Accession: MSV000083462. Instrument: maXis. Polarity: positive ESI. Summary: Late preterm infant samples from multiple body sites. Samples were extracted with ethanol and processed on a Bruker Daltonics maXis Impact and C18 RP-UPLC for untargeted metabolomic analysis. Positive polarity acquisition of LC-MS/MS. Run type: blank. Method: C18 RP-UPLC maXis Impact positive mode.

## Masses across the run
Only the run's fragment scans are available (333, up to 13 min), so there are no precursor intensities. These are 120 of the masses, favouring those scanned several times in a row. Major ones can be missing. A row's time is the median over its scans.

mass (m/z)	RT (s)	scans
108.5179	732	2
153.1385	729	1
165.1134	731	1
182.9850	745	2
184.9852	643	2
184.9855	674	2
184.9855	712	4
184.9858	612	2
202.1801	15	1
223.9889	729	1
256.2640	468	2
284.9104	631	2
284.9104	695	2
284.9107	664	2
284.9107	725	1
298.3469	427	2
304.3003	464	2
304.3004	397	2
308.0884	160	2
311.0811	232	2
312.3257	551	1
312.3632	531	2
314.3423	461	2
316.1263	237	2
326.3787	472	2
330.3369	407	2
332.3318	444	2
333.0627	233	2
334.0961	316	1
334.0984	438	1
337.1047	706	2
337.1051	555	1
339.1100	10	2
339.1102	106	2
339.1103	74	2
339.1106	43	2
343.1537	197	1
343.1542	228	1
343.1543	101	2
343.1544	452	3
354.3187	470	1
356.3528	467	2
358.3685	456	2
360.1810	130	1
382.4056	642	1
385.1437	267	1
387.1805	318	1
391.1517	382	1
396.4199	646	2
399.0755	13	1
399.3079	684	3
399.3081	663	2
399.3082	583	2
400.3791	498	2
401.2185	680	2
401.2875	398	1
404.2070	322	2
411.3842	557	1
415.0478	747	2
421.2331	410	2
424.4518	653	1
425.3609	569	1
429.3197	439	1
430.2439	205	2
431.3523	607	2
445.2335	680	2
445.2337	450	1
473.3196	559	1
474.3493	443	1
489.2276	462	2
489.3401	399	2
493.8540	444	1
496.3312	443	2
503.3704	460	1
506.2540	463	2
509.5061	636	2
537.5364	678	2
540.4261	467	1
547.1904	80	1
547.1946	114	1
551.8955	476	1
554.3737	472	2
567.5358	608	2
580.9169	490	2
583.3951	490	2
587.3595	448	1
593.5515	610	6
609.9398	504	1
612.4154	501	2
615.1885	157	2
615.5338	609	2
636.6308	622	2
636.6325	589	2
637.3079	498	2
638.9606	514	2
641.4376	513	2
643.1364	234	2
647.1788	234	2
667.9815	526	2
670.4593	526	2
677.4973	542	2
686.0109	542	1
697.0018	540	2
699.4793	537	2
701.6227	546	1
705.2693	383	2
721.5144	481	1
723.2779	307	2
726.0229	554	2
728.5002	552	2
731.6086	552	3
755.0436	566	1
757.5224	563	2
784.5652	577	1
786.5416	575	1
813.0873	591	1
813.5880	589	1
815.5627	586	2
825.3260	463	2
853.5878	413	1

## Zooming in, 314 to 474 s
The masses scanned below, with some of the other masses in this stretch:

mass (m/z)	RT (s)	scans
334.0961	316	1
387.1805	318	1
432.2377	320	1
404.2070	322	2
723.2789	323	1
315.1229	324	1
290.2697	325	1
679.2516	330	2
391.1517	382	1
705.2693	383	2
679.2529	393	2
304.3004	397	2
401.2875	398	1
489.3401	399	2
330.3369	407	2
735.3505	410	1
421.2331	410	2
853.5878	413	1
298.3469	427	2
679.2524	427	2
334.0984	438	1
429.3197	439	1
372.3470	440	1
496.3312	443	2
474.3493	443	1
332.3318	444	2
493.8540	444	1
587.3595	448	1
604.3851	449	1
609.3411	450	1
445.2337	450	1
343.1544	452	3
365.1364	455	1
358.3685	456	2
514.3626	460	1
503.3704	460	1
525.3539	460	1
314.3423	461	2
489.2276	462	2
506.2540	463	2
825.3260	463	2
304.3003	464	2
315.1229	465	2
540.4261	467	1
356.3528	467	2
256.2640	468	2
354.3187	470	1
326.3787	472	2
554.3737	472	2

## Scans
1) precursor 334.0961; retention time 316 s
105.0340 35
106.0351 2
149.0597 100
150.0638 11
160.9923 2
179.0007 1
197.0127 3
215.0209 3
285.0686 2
Unknown.

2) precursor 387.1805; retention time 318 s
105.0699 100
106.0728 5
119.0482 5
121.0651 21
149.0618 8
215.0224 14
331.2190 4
[M+H]+ of C22H26O6; best candidate, uncertain: Cc1ccc(C2OC3COC(c4ccc(C)cc4)OC3C(C(O)CO)O2)cc1.
Candidates for C22H26O6 [M+H]+, with the chance of each:
Cc1ccc(C2OC3COC(c4ccc(C)cc4)OC3C(C(O)CO)O2)cc1 (0.64)
Cc1ccccc1C1OC2COC(c3ccccc3C)OC2C(C(O)CO)O1 (0.03)
not listed (0.33)
Peaks:
149.0618 C9H9O2+
121.0651 C8H9O+
119.0482 C8H7O+
105.0699 C8H9+

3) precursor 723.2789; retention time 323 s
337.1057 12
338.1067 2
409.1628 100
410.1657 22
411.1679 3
Candidate ion formulas, none certain: C42H43O11+ 0.19.

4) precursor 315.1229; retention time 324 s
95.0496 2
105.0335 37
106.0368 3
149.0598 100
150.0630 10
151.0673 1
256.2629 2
[M+H]+ of C18H18O5; best candidate, uncertain: Diethylene glycol dibenzoate, O=C(OCCOCCOC(=O)c1ccccc1)c1ccccc1.
Candidates for C18H18O5 [M+H]+, with the chance of each:
Diethylene glycol dibenzoate, O=C(OCCOCCOC(=O)c1ccccc1)c1ccccc1 (0.56)
not listed (0.44)
Peaks:
149.0598 C9H9O2+
105.0335 C7H5O+

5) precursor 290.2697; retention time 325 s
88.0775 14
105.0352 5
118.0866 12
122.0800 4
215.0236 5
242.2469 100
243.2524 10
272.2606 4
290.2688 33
Likely formula C16H35NO3 ([M+H]+, ion C16H36NO3+). Class: Organonitrogen compounds.
Candidates for C16H35NO3 [M+H]+, with the chance of each:
N,N-bis(2-hydroxyethyl)dodecan-1-amine oxide, CCCCCCCCCCCC[N+]([O-])(CCO)CCO (0.46)
not listed (0.54)
Peaks:
290.2688 C16H36NO3+ (precursor)
272.2606 C16H34NO2+
242.2469 C15H32NO+
122.0800 C4H12NO3+
118.0866 C5H12NO2+
88.0775 C4H10NO+

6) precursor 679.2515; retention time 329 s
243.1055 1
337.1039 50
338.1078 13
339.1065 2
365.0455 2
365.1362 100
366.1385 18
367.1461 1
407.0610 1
Candidate ion formulas, none certain: C40H39O10+ 0.12.

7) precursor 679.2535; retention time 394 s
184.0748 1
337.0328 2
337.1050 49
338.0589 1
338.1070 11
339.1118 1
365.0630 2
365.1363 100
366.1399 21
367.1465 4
Likely formula C19H20O5 ([2M+Na]+, ion C38H40NaO10+). Another ion of the same compound would help confirm this.

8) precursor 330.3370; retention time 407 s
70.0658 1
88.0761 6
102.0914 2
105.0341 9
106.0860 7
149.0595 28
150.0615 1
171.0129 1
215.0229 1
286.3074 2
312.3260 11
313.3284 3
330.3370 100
The ion is C20H44NO2+.

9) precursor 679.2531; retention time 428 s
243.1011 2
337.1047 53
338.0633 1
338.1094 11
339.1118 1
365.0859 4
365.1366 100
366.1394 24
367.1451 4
Candidate ion formulas, none certain: C40H39O10+ 0.13.

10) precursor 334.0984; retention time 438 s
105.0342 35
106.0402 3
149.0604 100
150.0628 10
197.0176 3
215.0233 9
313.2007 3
Unassigned.

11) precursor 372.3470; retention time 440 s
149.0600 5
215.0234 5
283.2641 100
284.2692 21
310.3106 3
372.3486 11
[M]+ of C22H46NO3; a weak lead is 2-hexadecanoyloxyethyl-(2-hydroxyethyl)-dimethylazanium, CCCCCCCCCCCCCCCC(=O)OCC[N+](C)(C)CCO or something close to it.
Peaks:
372.3486 C22H46NO3+ (precursor)
283.2641 C18H35O2+

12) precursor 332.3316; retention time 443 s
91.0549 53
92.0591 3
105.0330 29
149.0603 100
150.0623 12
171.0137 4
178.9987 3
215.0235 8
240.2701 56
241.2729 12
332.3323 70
The ion is C23H42N+.

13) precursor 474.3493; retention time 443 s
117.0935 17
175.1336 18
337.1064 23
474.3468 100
Ion formula probably C24H50NaO7+. The selected precursor is its M+1 isotope peak.

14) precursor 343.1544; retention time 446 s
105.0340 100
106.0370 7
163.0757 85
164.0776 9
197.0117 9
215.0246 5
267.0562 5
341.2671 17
[M+H]+ of C20H22O5; best candidate, uncertain: Di(propylene glycol) dibenzoate, CC(COCC(C)OC(=O)c1ccccc1)OC(=O)c1ccccc1.
Candidates for C20H22O5 [M+H]+, with the chance of each:
Di(propylene glycol) dibenzoate, CC(COCC(C)OC(=O)c1ccccc1)OC(=O)c1ccccc1 (0.60)
2-(2-benzoyloxypropoxy)propyl benzoate, CC(COC(=O)c1ccccc1)OCC(C)OC(=O)c1ccccc1 (0.11)
3-(3-benzoyloxypropoxy)propyl benzoate, O=C(OCCCOCCCOC(=O)c1ccccc1)c1ccccc1 (0.10)
2-(1-benzoyloxypropan-2-yloxy)propyl benzoate, CC(COC(=O)c1ccccc1)OC(C)COC(=O)c1ccccc1 (0.09)
not listed (0.10)
Peaks:
163.0757 C10H11O2+
105.0340 C7H5O+

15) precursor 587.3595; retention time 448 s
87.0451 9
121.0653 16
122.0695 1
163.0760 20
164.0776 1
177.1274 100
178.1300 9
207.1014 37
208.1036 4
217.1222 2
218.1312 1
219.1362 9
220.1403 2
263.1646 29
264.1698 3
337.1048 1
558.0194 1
C34H50O8, [M+H]+, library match (level 2). SMILES Cc1cc(CCC(=O)OCCOCCOCCOC(=O)CCc2cc(C)c(O)c(C(C)(C)C)c2)cc(C(C)(C)C)c1O.
Peaks:
263.1646 C16H23O3+
219.1362 C14H19O2+
207.1014 C12H15O3+
177.1274 C12H17O+
163.0760 C10H11O2+
121.0653 C8H9O+
87.0451 C4H7O2+

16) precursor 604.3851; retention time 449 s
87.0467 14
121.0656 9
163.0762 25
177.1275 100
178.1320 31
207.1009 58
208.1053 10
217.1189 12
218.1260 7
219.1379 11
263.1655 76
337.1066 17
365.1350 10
Appears at about the same time as scan 15, and the two masses fit one molecule, C34H50O8, as [M+H]+ there and [M+NH4]+ here. Likely Cc1cc(CCC(=O)OCCOCCOCCOC(=O)CCc2cc(C)c(O)c(C(C)(C)C)c2)cc(C(C)(C)C)c1O (C34H50O8, [M+NH4]+).
Candidates for C34H50O8 [M+NH4]+, with the chance of each:
Cc1cc(CCC(=O)OCCOCCOCCOC(=O)CCc2cc(C)c(O)c(C(C)(C)C)c2)cc(C(C)(C)C)c1O (0.84)
not listed (0.16)
Peaks:
263.1655 C16H23O3+
219.1379 C14H19O2+
207.1009 C12H15O3+
177.1275 C12H17O+
163.0762 C10H11O2+
121.0656 C8H9O+

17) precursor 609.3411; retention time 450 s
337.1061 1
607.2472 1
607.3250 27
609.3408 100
Elutes with scan 15, and the two masses fit one molecule, C34H50O8, as [M+H]+ there and [M+Na]+ here. The ion is then C34H50NaO8+.

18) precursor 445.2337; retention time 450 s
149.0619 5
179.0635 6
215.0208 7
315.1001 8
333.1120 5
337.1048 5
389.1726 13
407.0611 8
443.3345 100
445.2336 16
Ion formula probably C20H39NaO7P+. Much of the strong signal is not assigned to this ion.

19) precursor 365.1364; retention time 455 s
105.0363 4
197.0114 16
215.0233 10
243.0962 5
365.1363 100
Ion formula probably C20H22NaO5+. A better scan would help confirm this.

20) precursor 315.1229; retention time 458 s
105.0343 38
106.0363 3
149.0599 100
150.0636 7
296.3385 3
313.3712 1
Likely Diethylene glycol dibenzoate, O=C(OCCOCCOC(=O)c1ccccc1)c1ccccc1 or a close isomer (C18H18O5, [M+H]+).
Candidates for C18H18O5 [M+H]+, with the chance of each:
Diethylene glycol dibenzoate, O=C(OCCOCCOC(=O)c1ccccc1)c1ccccc1 (0.42)
not listed (0.58)
Peaks:
149.0599 C9H9O2+
105.0343 C7H5O+

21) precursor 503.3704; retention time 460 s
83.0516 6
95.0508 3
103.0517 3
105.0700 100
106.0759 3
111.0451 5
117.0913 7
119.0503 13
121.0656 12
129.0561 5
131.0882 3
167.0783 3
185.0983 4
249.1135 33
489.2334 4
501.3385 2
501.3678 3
Candidate ion formulas, none certain: C26H51N2O7+ 0.21.

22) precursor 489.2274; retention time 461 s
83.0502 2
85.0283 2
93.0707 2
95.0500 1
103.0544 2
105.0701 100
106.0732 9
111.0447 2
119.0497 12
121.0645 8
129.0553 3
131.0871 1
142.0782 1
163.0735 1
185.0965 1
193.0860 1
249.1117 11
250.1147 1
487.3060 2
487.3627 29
Ion formula probably C30H33O6+. Another ion of the same compound would help confirm this.
Peaks:
249.1117 C14H17O4+
121.0645 C8H9O+
119.0497 C8H7O+
105.0701 C8H9+

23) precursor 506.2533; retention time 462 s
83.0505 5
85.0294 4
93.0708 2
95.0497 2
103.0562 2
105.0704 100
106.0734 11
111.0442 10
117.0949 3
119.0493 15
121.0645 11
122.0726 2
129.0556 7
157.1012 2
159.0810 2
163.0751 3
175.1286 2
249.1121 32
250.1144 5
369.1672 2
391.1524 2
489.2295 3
[M+NH4]+ of C30H32O6; a weak lead is Cc1ccc(C2OCC(C3OC(c4ccc(C)cc4)OC4COC(c5ccc(C)cc5)OC43)O2)cc1 or something close to it.
Candidates for C30H32O6 [M+NH4]+, with the chance of each:
Cc1ccc(C2OCC(C3OC(c4ccc(C)cc4)OC4COC(c5ccc(C)cc5)OC43)O2)cc1 (0.19)
not listed (0.81)
Peaks:
249.1121 C14H17O4+
129.0556 C6H9O3+
121.0645 C8H9O+
119.0493 C8H7O+
111.0442 C6H7O2+
105.0704 C8H9+
85.0294 C4H5O2+
83.0505 C5H7O+

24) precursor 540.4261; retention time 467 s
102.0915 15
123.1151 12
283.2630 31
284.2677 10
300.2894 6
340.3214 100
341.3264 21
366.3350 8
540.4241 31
Likely formula C31H57NO6 ([M+H]+, ion C31H58NO6+). Class: Fatty Acyls.
Candidates for C31H57NO6 [M+H]+, with the chance of each:
CCCCCCCCCCCCCCCC(=O)OCCN1C(C)(C)CC(OC(=O)CCC(=O)O)CC1(C)C (in silico) (0.23)
not listed (0.77)
Peaks:
540.4241 C31H58NO6+ (precursor)
366.3350 C23H44NO2+
340.3214 C21H42NO2+
300.2894 C18H38NO2+
283.2630 C18H35O2+
102.0915 C5H12NO+

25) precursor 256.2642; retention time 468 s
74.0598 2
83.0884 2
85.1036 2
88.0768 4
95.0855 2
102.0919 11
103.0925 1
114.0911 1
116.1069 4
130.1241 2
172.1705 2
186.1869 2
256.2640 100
Likely Palmitamide, CCCCCCCCCCCCCCCC(N)=O or a close isomer (C16H33NO, [M+H]+).
Peaks:
256.2640 C16H34NO+ (precursor)
186.1869 C11H24NO+
172.1705 C10H22NO+
130.1241 C7H16NO+
116.1069 C6H14NO+
114.0911 C6H12NO+
102.0919 C5H12NO+
95.0855 C7H11+
88.0768 C4H10NO+
74.0598 C3H8NO+

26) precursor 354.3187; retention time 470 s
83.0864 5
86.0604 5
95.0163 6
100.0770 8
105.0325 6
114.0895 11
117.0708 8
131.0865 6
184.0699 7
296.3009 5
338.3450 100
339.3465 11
Fragments with one fitting formula: 86.0604 C4H8NO+, 83.0864 C6H11+.

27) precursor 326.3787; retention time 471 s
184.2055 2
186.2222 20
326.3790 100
[M]+ of C22H48N; a weak lead is Didecyl-dimethylammonium, CCCCCCCCCC[N+](C)(C)CCCCCCCCCC or something close to it. Class: Organonitrogen compounds. A better scan would help confirm this.
Peaks:
326.3790 C22H48N+ (precursor)
186.2222 C12H28N+
184.2055 C12H26N+

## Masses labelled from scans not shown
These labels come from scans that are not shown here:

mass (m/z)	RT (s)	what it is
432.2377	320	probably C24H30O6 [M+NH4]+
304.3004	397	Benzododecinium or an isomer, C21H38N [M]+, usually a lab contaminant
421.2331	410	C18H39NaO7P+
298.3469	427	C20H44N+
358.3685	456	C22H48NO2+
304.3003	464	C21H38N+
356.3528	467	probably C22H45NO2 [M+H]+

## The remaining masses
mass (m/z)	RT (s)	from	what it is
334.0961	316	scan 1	unknown
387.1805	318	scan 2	tentatively Cc1ccc(C2OC3COC(c4ccc(C)cc4)OC3C(C(O)CO)O2)cc1, C22H26O6 [M+H]+
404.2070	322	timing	probably [M+NH4]+ of the molecule that gives 387.1805 (C22H26O6)
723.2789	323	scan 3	unknown
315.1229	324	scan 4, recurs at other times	tentatively Diethylene glycol dibenzoate, C18H18O5 [M+H]+, usually a lab contaminant (perhaps background, or a peak's tail)
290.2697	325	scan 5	probably C16H35NO3 [M+H]+
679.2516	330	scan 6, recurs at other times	unknown (perhaps background, or a peak's tail)
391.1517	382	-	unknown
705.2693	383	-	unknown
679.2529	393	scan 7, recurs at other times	probably C19H20O5 [2M+Na]+ (perhaps background, or a peak's tail)
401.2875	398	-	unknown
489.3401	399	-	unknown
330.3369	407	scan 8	probably C20H44NO2+
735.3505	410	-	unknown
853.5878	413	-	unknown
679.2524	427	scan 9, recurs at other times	unknown (perhaps background, or a peak's tail)
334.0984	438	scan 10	unknown
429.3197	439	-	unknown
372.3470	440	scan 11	tentatively 2-hexadecanoyloxyethyl-(2-hydroxyethyl)-dimethylazanium or an isomer, C22H46NO3 [M]+
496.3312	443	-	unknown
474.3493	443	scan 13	perhaps an isotope peak of C24H50NaO7+
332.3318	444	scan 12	probably C23H42N+
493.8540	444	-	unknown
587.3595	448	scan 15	putatively Cc1cc(CCC(=O)OCCOCCOCCOC(=O)CCc2cc(C)c(O)c(C(C)(C)C)c2)cc(C(C)(C)C)c1O, C34H50O8 [M+H]+, usually a lab contaminant
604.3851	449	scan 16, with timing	probably [M+NH4]+ of the molecule that gives 587.3595 (C34H50O8), usually a lab contaminant
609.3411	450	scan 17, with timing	probably [M+Na]+ of the molecule that gives 587.3595 (C34H50O8), usually a lab contaminant
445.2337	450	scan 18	tentatively C20H39NaO7P+ (the spectrum may be mixed)
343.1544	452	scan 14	tentatively Di(propylene glycol) dibenzoate, C20H22O5 [M+H]+, usually a lab contaminant
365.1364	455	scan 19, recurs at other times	tentatively C20H22NaO5+ (perhaps background, or a peak's tail)
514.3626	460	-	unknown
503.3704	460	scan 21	unknown
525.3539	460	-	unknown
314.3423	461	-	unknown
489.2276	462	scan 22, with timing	probably [M+H]+ of the molecule that gives 506.2540 (C30H32O6), usually a lab contaminant
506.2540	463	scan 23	tentatively Cc1ccc(C2OCC(C3OC(c4ccc(C)cc4)OC4COC(c5ccc(C)cc5)OC43)O2)cc1 or an isomer, C30H32O6 [M+NH4]+, usually a lab contaminant
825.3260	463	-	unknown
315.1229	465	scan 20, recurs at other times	likely Diethylene glycol dibenzoate or an isomer, C18H18O5 [M+H]+, usually a lab contaminant (perhaps background, or a peak's tail)
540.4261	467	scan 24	probably C31H57NO6 [M+H]+
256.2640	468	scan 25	likely Palmitamide or an isomer, C16H33NO [M+H]+, usually a lab contaminant
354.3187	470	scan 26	unknown
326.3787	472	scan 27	tentatively Didecyl-dimethylammonium or an isomer, C22H48N [M]+, usually a lab contaminant
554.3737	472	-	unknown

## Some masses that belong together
- At 318 s, 2 masses probably come from one molecule, tentatively Cc1ccc(C2OC3COC(c4ccc(C)cc4)OC3C(C(O)CO)O2)cc1 (C22H26O6): 387.1805 [M+H]+ and 404.2070 [M+NH4]+.
- At 448 s, 3 masses probably come from one molecule, putatively Cc1cc(CCC(=O)OCCOCCOCCOC(=O)CCc2cc(C)c(O)c(C(C)(C)C)c2)cc(C(C)(C)C)c1O (C34H50O8), usually a lab contaminant: 587.3595 [M+H]+, 609.3411 [M+Na]+ and 604.3851 [M+NH4]+.
- At 463 s, 2 masses probably come from one molecule, tentatively Cc1ccc(C2OCC(C3OC(c4ccc(C)cc4)OC4COC(c5ccc(C)cc5)OC43)O2)cc1 or an isomer (C30H32O6), usually a lab contaminant: 506.2540 [M+NH4]+ and 489.2276 [M+H]+.